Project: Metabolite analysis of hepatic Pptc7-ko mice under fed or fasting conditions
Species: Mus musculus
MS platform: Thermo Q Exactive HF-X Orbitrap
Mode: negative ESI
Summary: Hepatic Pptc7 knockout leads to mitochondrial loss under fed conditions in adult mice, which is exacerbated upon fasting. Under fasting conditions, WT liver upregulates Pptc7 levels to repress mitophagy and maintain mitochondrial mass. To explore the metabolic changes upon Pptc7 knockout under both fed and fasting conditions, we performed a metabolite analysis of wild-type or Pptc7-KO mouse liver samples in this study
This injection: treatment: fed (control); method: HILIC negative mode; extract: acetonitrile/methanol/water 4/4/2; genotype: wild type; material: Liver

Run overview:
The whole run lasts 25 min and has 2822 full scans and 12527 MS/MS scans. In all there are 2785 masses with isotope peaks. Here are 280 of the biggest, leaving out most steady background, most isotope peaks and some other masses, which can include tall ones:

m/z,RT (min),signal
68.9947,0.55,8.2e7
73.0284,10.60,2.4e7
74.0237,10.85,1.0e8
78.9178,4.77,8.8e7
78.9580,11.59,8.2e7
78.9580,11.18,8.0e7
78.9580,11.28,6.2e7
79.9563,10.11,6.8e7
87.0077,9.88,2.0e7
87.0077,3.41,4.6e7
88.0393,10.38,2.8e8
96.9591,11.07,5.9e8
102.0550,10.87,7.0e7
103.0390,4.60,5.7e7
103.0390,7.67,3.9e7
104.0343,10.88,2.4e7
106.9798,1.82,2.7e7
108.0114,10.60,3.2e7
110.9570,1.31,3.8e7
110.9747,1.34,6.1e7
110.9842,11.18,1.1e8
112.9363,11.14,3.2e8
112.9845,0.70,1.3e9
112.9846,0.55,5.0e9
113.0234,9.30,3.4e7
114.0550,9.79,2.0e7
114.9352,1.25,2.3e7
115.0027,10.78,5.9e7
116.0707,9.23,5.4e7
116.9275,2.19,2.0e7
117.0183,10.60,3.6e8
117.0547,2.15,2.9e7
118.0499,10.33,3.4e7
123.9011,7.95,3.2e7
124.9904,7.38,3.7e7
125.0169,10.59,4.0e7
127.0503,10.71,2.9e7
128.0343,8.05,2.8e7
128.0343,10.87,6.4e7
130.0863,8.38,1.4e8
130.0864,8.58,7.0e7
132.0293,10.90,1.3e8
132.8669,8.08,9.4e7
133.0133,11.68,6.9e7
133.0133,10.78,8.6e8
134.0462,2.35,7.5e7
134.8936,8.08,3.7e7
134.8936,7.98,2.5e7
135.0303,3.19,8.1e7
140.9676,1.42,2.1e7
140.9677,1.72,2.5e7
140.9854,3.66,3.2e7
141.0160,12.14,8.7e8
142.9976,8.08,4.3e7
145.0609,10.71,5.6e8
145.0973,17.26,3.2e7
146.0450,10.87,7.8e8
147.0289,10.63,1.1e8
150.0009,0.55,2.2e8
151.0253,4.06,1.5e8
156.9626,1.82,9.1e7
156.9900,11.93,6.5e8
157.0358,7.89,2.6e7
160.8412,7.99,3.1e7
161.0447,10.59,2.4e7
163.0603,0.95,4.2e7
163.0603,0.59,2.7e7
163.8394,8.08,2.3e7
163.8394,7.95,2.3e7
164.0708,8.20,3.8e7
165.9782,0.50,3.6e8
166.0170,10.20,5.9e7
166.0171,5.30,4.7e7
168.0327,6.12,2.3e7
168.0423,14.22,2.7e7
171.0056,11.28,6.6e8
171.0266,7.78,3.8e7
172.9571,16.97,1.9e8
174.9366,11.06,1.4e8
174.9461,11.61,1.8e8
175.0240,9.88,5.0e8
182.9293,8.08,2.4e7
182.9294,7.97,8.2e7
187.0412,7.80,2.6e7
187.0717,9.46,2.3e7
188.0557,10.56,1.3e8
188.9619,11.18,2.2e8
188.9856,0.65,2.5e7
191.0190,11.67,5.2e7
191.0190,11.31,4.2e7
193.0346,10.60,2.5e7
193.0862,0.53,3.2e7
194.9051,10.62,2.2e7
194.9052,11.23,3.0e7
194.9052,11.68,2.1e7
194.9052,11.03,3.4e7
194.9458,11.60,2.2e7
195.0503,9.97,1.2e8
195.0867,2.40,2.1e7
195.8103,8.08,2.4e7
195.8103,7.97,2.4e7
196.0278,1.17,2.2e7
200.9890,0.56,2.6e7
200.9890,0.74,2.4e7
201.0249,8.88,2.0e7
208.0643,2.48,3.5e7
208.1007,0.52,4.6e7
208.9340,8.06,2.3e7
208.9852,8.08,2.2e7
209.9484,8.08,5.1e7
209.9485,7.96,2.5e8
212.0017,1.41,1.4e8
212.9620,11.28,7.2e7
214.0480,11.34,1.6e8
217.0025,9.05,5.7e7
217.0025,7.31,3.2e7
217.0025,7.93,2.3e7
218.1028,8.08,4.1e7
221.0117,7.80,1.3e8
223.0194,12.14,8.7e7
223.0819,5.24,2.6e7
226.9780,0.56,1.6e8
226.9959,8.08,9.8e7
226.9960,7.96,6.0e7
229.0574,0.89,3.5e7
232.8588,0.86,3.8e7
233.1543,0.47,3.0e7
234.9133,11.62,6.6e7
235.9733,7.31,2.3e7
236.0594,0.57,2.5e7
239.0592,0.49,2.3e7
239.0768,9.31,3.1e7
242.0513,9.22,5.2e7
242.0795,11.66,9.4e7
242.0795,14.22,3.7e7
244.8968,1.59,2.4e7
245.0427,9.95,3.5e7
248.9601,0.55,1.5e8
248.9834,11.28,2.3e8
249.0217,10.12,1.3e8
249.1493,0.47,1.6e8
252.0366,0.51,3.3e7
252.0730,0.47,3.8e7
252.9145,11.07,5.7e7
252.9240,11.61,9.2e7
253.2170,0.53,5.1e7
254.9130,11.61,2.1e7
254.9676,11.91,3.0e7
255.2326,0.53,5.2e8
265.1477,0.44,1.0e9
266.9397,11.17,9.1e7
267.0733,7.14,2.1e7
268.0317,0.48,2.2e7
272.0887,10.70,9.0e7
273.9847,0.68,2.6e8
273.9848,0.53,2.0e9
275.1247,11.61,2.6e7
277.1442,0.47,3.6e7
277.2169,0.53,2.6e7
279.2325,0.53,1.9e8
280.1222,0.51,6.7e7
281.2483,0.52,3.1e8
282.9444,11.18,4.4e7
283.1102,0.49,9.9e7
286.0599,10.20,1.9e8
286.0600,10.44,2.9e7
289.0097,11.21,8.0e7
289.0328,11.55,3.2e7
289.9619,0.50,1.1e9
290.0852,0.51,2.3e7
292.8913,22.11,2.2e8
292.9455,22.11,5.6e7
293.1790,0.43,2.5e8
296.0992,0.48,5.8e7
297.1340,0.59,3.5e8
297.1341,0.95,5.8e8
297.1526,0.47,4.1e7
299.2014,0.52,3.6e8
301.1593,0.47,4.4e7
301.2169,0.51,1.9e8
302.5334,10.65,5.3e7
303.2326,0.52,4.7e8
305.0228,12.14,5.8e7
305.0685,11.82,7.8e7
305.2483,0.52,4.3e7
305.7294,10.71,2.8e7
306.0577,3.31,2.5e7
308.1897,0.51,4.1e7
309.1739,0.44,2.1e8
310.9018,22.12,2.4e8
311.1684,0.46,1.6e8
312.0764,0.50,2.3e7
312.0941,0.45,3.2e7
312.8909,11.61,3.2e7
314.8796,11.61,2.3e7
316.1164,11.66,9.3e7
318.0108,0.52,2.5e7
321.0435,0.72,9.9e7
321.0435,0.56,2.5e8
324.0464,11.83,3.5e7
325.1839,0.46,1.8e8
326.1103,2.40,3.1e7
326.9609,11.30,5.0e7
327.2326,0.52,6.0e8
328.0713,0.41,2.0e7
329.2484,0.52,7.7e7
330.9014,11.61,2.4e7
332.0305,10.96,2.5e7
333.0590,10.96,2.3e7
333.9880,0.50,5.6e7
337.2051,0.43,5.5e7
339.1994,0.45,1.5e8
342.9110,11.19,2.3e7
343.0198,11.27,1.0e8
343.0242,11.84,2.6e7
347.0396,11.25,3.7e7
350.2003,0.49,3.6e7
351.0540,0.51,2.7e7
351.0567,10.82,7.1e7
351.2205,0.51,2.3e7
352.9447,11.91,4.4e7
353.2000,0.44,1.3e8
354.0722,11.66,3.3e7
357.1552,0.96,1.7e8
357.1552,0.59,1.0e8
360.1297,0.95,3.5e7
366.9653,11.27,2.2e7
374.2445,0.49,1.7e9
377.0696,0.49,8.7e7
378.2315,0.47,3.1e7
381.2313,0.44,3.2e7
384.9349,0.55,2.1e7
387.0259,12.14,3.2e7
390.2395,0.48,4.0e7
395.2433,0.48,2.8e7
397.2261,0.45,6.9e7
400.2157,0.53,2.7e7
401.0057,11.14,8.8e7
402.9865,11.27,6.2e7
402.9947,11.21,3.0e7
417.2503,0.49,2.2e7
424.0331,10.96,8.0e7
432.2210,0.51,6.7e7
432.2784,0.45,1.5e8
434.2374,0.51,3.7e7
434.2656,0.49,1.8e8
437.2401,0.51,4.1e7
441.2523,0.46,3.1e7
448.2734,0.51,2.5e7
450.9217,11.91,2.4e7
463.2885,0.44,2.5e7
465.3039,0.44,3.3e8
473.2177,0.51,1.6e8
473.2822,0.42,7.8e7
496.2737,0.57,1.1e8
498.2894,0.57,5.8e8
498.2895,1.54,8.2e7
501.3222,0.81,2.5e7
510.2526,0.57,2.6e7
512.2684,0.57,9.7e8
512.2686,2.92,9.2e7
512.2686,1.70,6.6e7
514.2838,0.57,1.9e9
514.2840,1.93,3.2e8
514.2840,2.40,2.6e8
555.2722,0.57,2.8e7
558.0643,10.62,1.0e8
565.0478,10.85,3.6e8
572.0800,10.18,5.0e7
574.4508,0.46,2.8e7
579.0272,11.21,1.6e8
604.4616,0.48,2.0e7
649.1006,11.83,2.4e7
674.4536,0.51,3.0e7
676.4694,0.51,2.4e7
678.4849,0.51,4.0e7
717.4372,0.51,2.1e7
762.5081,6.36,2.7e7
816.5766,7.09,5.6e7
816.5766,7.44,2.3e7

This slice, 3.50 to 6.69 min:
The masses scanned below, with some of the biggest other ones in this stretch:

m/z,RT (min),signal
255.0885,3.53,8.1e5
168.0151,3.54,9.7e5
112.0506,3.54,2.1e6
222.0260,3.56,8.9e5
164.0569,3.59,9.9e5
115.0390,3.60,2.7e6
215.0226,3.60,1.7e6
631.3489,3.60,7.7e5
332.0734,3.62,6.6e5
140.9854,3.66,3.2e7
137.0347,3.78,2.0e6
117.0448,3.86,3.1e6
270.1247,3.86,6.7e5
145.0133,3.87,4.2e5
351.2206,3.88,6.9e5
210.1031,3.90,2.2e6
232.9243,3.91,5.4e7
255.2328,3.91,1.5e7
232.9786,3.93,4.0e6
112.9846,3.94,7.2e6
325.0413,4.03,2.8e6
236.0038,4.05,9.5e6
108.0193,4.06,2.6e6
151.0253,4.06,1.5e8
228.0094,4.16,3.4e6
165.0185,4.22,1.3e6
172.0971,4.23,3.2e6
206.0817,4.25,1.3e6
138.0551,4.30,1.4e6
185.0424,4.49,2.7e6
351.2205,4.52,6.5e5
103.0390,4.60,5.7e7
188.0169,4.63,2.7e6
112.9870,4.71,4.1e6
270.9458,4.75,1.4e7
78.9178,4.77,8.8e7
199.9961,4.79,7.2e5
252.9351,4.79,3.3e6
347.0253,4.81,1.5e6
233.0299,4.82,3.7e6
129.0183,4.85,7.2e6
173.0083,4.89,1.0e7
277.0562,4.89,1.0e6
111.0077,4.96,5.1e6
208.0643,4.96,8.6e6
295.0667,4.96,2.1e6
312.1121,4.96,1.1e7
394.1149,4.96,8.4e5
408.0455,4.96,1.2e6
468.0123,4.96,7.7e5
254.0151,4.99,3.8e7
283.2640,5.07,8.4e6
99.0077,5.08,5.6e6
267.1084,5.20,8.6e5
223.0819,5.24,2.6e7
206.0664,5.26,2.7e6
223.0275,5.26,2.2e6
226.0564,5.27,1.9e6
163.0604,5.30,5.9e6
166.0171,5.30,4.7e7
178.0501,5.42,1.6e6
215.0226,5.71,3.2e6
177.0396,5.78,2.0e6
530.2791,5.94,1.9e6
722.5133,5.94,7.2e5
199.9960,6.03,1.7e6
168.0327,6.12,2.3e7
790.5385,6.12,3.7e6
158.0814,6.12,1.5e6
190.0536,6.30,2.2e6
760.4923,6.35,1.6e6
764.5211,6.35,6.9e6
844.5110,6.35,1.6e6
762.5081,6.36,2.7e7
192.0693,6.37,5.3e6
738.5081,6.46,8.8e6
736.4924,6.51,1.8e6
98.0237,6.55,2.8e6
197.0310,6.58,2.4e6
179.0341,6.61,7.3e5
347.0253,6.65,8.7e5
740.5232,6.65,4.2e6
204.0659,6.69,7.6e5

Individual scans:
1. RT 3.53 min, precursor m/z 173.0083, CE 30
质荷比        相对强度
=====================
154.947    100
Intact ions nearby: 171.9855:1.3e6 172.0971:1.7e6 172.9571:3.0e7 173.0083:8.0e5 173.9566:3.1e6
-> Ion formula probably C5H2N4NaO2-. This ion alone may not settle the call. Some main peaks are unassigned, so the spectrum may be mixed. The spectrum may be mixed.

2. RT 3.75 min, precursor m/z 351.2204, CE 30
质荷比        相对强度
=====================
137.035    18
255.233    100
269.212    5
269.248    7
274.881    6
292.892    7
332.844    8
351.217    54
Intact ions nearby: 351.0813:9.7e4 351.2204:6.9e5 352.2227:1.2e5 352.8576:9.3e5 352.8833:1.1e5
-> Tentative formulas, best first: C20H31O5-, score 0.10. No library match.

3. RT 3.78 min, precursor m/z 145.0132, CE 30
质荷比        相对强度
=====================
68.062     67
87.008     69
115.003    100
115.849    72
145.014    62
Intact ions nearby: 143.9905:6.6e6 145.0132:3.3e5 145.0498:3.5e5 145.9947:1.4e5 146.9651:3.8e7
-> Ion formula probably C5H5O5-. This scan alone may not settle the call. Estimated probability 0.89. The spectrum may be mixed.
Peak formulas, by exact mass: 87.008 C3H3O3- | 115.003 C4H3O4- | 145.014 C5H5O5- (precursor)

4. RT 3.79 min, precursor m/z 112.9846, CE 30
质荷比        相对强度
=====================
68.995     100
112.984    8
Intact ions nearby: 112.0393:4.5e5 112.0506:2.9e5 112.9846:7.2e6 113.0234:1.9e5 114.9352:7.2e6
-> [M-H]- of C2HF3O2, probably Trifluoroacetic acid, O=C(O)C(F)(F)F. This scan alone may not settle the call. Estimated probability 0.77.
Peak formulas, by exact mass: 68.995 CF3- | 112.984 C2F3O2- (precursor)
Candidates for C2HF3O2 [M-H]-, with the chance of each: Trifluoroacetic acid, O=C(O)C(F)(F)F: 77% | not listed: 23%

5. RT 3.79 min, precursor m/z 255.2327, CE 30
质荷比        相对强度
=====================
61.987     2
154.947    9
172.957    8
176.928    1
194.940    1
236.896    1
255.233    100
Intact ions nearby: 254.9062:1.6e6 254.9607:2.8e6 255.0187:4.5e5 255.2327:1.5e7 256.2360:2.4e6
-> Ion formula probably C16H31O2-.

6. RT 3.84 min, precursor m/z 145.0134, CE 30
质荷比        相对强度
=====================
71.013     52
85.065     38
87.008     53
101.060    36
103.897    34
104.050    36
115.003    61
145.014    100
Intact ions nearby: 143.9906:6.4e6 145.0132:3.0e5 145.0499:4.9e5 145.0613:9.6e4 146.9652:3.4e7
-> Ion formula probably C5H5O5-. Estimated probability 0.80. The spectrum may be mixed.
Peak formulas, by exact mass: 71.013 C3H3O2- | 87.008 C3H3O3- | 115.003 C4H3O4- | 145.014 C5H5O5- (precursor)

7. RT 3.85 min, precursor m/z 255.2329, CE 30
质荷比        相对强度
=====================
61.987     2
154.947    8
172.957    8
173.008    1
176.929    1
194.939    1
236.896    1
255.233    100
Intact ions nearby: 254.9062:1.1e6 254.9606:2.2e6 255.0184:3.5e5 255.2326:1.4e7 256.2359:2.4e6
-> Ion formula probably C16H31O2-.

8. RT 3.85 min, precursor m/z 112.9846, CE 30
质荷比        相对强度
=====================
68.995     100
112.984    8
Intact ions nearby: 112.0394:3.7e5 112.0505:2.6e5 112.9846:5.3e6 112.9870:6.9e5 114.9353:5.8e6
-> [M-H]- of C2HF3O2, probably Trifluoroacetic acid, O=C(O)C(F)(F)F. Estimated probability 0.77. Likely class: Carboxylic acids and derivatives. This scan alone may not settle the call.
Peak formulas, by exact mass: 68.995 CF3- | 112.984 C2F3O2- (precursor)
Candidates for C2HF3O2 [M-H]-, with the chance of each: Trifluoroacetic acid, O=C(O)C(F)(F)F: 77% | not listed: 23%

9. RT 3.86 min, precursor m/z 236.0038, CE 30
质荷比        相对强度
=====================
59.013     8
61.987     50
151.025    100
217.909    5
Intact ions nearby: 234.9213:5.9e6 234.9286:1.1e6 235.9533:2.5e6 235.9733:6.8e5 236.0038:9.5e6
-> Tentative formulas, best first: C7H10NO4S2-, score 0.29. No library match.

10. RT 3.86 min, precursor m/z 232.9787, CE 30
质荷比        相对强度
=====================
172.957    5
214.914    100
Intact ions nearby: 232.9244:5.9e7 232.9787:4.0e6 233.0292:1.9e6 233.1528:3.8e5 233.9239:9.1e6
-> Reads as inorganic or metal-containing ion. Estimated probability 0.80. The spectrum may be mixed.

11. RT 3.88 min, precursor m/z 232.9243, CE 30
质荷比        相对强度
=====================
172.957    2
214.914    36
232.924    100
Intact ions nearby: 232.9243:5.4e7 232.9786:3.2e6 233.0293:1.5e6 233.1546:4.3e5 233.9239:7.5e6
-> Reads as inorganic or metal-containing ion. Estimated probability 0.80.

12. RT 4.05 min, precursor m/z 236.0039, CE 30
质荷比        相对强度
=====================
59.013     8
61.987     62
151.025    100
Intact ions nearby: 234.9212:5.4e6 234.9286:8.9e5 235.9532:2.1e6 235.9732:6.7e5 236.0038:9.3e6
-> Tentative formulas, best first: C7H10NO4S2-, score 0.35. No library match.

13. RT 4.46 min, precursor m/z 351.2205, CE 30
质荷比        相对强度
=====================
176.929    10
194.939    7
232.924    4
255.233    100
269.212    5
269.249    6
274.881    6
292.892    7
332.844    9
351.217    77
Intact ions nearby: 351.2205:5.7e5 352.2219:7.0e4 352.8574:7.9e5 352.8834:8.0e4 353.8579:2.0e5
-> Tentative formulas, best first: C17H35O5S-, score 0.16. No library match.

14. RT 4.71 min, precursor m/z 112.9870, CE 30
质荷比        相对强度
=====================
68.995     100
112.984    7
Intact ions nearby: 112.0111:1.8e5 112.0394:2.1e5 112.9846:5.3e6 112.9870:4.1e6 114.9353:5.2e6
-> Ion formula probably C4HO4-.

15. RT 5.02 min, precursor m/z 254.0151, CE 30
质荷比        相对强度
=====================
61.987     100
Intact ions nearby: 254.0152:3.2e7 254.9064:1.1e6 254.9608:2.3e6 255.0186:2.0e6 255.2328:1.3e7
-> Ion formula probably C6H8NO10-. Estimated probability 0.51.

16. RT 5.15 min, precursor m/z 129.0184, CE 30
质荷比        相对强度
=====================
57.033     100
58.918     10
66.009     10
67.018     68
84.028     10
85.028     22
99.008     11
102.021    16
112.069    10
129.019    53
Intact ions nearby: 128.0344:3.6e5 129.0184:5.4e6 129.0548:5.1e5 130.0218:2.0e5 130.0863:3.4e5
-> Ion formula C5H5O4-; adduct and structure open. Estimated probability 1.00.
Peak formulas, by exact mass: 57.033 C3H5O- | 67.018 C4H3O- | 85.028 C4H5O2- | 99.008 C4H3O3- | 129.019 C5H5O4- (precursor)

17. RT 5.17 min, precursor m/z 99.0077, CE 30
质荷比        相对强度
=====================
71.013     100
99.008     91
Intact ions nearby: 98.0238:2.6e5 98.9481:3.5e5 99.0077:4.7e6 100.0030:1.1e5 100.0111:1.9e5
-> Likely formula C4H4O3 ([M-H]-, ion C4H3O3-). Estimated probability 0.84.
Peak formulas, by exact mass: 71.013 C3H3O2- | 99.008 C4H3O3- (precursor)
Candidates for C4H4O3 [M-H]-, with the chance of each: 2-(hydroxymethylidene)propanedial, O=CC(C=O)=CO: 17% | not listed: 83%

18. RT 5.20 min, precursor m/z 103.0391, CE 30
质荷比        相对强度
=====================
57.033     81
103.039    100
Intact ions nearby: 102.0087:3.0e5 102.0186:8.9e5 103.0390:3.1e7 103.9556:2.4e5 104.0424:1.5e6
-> Ion formula C4H7O3-; adduct and structure open. Estimated probability 1.00.
Peak formulas, by exact mass: 57.033 C3H5O- | 103.039 C4H7O3- (precursor)

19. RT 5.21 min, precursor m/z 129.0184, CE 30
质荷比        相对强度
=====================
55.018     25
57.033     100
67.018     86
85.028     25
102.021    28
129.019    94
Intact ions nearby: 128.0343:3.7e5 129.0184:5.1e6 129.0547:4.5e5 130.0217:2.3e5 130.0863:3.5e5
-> Ion formula C5H5O4-; adduct and structure open. Estimated probability 1.00.
Peak formulas, by exact mass: 55.018 C3H3O- | 57.033 C3H5O- | 67.018 C4H3O- | 85.028 C4H5O2- | 129.019 C5H5O4- (precursor)

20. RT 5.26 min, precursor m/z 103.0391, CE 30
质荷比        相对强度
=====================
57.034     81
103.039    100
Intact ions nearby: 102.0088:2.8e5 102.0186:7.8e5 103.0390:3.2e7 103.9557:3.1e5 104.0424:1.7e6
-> Ion formula C4H7O3-; adduct and structure open. Estimated probability 1.00.
Peak formulas, by exact mass: 57.034 C3H5O- | 103.039 C4H7O3- (precursor)

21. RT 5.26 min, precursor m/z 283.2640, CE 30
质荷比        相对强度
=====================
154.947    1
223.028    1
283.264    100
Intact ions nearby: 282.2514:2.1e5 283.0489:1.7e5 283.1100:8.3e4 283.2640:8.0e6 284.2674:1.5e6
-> Ion formula probably C18H35O2-.

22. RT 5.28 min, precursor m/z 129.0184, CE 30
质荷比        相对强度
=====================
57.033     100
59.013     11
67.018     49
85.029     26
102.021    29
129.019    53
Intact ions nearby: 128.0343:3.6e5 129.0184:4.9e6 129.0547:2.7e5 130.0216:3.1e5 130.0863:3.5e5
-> Ion formula C5H5O4-; adduct and structure open. Estimated probability 1.00.
Peak formulas, by exact mass: 57.033 C3H5O- | 59.013 C2H3O2- | 67.018 C4H3O- | 85.029 C4H5O2- | 129.019 C5H5O4- (precursor)

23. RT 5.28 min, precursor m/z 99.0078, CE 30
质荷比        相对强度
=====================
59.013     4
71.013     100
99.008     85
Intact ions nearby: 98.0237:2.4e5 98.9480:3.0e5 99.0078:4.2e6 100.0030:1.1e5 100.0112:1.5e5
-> Likely formula C4H4O3 ([M-H]-, ion C4H3O3-). Estimated probability 0.84.
Peak formulas, by exact mass: 71.013 C3H3O2- | 99.008 C4H3O3- (precursor)
Candidates for C4H4O3 [M-H]-, with the chance of each: 2-(hydroxymethylidene)propanedial, O=CC(C=O)=CO: 17% | not listed: 83%

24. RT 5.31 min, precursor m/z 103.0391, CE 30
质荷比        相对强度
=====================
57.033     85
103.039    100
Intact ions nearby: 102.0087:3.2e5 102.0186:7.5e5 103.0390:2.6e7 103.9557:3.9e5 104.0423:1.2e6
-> Ion formula C4H7O3-; adduct and structure open. Estimated probability 1.00.
Peak formulas, by exact mass: 57.033 C3H5O- | 103.039 C4H7O3- (precursor)

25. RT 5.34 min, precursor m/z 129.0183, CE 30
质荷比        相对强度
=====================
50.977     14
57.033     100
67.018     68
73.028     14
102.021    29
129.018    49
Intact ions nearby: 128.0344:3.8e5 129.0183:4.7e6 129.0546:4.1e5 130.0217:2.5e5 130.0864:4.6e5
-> Ion formula C5H5O4-; adduct and structure open. Estimated probability 1.00.
Peak formulas, by exact mass: 57.033 C3H5O- | 67.018 C4H3O- | 73.028 C3H5O2- | 129.018 C5H5O4- (precursor)

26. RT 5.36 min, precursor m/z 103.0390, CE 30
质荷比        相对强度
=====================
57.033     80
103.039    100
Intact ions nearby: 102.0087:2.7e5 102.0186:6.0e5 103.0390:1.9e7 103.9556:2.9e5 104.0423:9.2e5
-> Ion formula C4H7O3-; adduct and structure open. Estimated probability 1.00.
Peak formulas, by exact mass: 57.033 C3H5O- | 103.039 C4H7O3- (precursor)

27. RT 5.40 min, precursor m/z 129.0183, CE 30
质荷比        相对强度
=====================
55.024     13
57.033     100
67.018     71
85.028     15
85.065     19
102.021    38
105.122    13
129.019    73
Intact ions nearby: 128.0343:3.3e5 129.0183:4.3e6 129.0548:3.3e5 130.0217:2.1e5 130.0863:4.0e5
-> Ion formula C5H5O4-; adduct and structure open. Estimated probability 1.00.
Peak formulas, by exact mass: 57.033 C3H5O- | 67.018 C4H3O- | 85.028 C4H5O2- | 129.019 C5H5O4- (precursor)

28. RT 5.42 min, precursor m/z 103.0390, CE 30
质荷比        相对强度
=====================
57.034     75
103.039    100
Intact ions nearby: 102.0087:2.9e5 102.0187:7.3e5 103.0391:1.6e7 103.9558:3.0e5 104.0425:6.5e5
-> Ion formula C4H7O3-; adduct and structure open. Estimated probability 1.00.
Peak formulas, by exact mass: 57.034 C3H5O- | 103.039 C4H7O3- (precursor)

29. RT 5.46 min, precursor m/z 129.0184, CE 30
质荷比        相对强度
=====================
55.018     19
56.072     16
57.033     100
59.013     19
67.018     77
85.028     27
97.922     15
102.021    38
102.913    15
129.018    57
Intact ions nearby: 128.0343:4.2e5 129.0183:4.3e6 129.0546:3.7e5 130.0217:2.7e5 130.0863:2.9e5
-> Ion formula C5H5O4-; adduct and structure open. Estimated probability 1.00.
Peak formulas, by exact mass: 55.018 C3H3O- | 57.033 C3H5O- | 59.013 C2H3O2- | 67.018 C4H3O- | 85.028 C4H5O2- | 129.018 C5H5O4- (precursor)

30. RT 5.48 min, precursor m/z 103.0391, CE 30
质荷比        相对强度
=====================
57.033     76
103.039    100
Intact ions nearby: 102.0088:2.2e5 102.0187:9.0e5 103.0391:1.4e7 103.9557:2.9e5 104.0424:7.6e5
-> Ion formula C4H7O3-; adduct and structure open. Estimated probability 1.00.
Peak formulas, by exact mass: 57.033 C3H5O- | 103.039 C4H7O3- (precursor)

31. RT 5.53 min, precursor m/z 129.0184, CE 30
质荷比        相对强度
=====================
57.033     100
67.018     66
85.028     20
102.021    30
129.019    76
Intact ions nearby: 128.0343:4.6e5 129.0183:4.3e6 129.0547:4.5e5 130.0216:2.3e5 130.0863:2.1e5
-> Ion formula C5H5O4-; adduct and structure open. Estimated probability 1.00.
Peak formulas, by exact mass: 57.033 C3H5O- | 67.018 C4H3O- | 85.028 C4H5O2- | 129.019 C5H5O4- (precursor)

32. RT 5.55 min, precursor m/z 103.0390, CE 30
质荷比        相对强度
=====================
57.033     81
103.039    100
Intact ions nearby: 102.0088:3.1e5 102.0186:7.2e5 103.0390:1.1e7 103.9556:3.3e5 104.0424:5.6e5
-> Ion formula C4H7O3-; adduct and structure open. Estimated probability 1.00.
Peak formulas, by exact mass: 57.033 C3H5O- | 103.039 C4H7O3- (precursor)

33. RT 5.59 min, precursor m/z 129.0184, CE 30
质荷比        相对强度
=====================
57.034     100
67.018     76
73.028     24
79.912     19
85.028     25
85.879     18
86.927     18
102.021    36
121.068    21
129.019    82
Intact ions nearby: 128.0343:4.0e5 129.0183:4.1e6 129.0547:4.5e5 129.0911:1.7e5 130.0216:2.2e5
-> Ion formula C5H5O4-; adduct and structure open. Estimated probability 1.00.
Peak formulas, by exact mass: 57.034 C3H5O- | 67.018 C4H3O- | 73.028 C3H5O2- | 85.028 C4H5O2- | 129.019 C5H5O4- (precursor)

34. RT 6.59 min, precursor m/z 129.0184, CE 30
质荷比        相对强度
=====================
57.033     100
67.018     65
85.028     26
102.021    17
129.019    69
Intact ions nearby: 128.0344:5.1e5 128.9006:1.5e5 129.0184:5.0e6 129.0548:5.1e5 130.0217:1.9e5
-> Ion formula C5H5O4-; adduct and structure open. Estimated probability 1.00.
Peak formulas, by exact mass: 57.033 C3H5O- | 67.018 C4H3O- | 85.028 C4H5O2- | 129.019 C5H5O4- (precursor)

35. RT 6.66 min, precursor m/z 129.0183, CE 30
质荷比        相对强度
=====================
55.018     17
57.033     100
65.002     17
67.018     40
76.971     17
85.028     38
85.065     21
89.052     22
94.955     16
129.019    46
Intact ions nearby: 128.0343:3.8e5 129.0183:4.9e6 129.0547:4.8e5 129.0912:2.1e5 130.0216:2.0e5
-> Ion formula C5H5O4-; adduct and structure open. Possibly formed in the source. Estimated probability 1.00.
Peak formulas, by exact mass: 55.018 C3H3O- | 57.033 C3H5O- | 65.002 C4HO- | 67.018 C4H3O- | 85.028 C4H5O2- | 129.019 C5H5O4- (precursor)

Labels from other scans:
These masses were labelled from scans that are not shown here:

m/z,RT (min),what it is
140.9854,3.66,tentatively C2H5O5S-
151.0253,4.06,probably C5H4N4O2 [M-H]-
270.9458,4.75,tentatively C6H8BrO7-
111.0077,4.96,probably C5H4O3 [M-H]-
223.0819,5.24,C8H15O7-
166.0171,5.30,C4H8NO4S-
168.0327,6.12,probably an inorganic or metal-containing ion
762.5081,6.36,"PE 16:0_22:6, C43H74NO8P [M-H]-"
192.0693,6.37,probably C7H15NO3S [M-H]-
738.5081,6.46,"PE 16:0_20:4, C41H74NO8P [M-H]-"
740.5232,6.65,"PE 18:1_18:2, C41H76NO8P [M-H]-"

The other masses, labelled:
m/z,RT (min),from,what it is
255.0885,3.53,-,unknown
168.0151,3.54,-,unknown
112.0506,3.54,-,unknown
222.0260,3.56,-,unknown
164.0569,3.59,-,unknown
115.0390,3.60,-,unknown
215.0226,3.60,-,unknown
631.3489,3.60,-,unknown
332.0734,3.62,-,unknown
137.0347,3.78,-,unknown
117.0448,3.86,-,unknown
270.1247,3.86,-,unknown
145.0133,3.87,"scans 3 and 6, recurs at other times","tentatively C5H5O5- (the spectrum may be mixed) (perhaps background, or a peak's tail)"
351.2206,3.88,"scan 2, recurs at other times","unknown (perhaps background, or a peak's tail)"
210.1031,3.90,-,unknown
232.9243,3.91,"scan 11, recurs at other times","probably an inorganic or metal-containing ion (perhaps background, or a peak's tail)"
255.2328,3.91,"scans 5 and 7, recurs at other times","tentatively C16H31O2- (perhaps background, or a peak's tail)"
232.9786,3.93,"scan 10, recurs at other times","probably an inorganic or metal-containing ion (perhaps background, or a peak's tail)"
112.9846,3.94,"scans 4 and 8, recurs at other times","likely Trifluoroacetic acid, C2HF3O2 [M-H]-, usually a lab contaminant (perhaps background, or a peak's tail)"
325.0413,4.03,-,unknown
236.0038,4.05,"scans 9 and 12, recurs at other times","unknown (perhaps background, or a peak's tail)"
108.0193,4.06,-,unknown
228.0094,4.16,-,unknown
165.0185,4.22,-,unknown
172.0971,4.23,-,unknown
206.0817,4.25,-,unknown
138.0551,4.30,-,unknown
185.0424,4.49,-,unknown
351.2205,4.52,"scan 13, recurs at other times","unknown (perhaps background, or a peak's tail)"
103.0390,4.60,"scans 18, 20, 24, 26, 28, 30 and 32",C4H7O3-
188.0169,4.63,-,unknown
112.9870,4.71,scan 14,tentatively C4HO4-
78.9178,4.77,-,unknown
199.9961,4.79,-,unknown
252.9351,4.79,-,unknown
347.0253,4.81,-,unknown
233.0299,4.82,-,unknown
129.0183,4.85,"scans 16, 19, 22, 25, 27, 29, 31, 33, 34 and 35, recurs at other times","C5H5O4- (perhaps background, or a peak's tail)"
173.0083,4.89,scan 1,tentatively C5H2N4NaO2- (the spectrum may be mixed)
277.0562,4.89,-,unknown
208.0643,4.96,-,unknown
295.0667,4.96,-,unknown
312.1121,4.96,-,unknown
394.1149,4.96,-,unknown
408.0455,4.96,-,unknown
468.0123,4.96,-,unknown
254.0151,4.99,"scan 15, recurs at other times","tentatively C6H8NO10- (perhaps background, or a peak's tail)"
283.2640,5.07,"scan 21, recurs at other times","tentatively C18H35O2- (perhaps background, or a peak's tail)"
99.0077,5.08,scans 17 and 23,probably C4H4O3 [M-H]-
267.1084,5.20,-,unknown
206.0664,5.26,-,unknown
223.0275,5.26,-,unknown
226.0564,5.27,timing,probably [M+NO3]- of the molecule that gives 223.0819 (C6H12O5)
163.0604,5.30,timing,probably [M-H]- of the molecule that gives 223.0819 (C6H12O5)
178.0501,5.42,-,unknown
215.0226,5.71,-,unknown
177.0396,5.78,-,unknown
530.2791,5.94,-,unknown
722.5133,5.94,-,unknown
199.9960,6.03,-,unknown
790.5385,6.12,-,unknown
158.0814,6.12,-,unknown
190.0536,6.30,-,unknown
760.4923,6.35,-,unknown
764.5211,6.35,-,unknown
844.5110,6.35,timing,probably [M-H+CH3COONa]- of the molecule that gives 762.5081 (PE 16:0_22:6)
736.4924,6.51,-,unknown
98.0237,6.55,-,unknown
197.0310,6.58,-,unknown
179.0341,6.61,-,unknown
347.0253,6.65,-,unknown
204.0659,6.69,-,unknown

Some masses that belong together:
- At 5.24 min, 3 masses probably come from one molecule, C6H12O5: 223.0819 [M+CH3COO]-, 163.0604 [M-H]- and 226.0564 [M+NO3]-.
- At 6.36 min, 2 masses probably come from one molecule, PE 16:0_22:6 (C43H74NO8P): 762.5081 [M-H]- and 844.5110 [M-H+CH3COONa]-.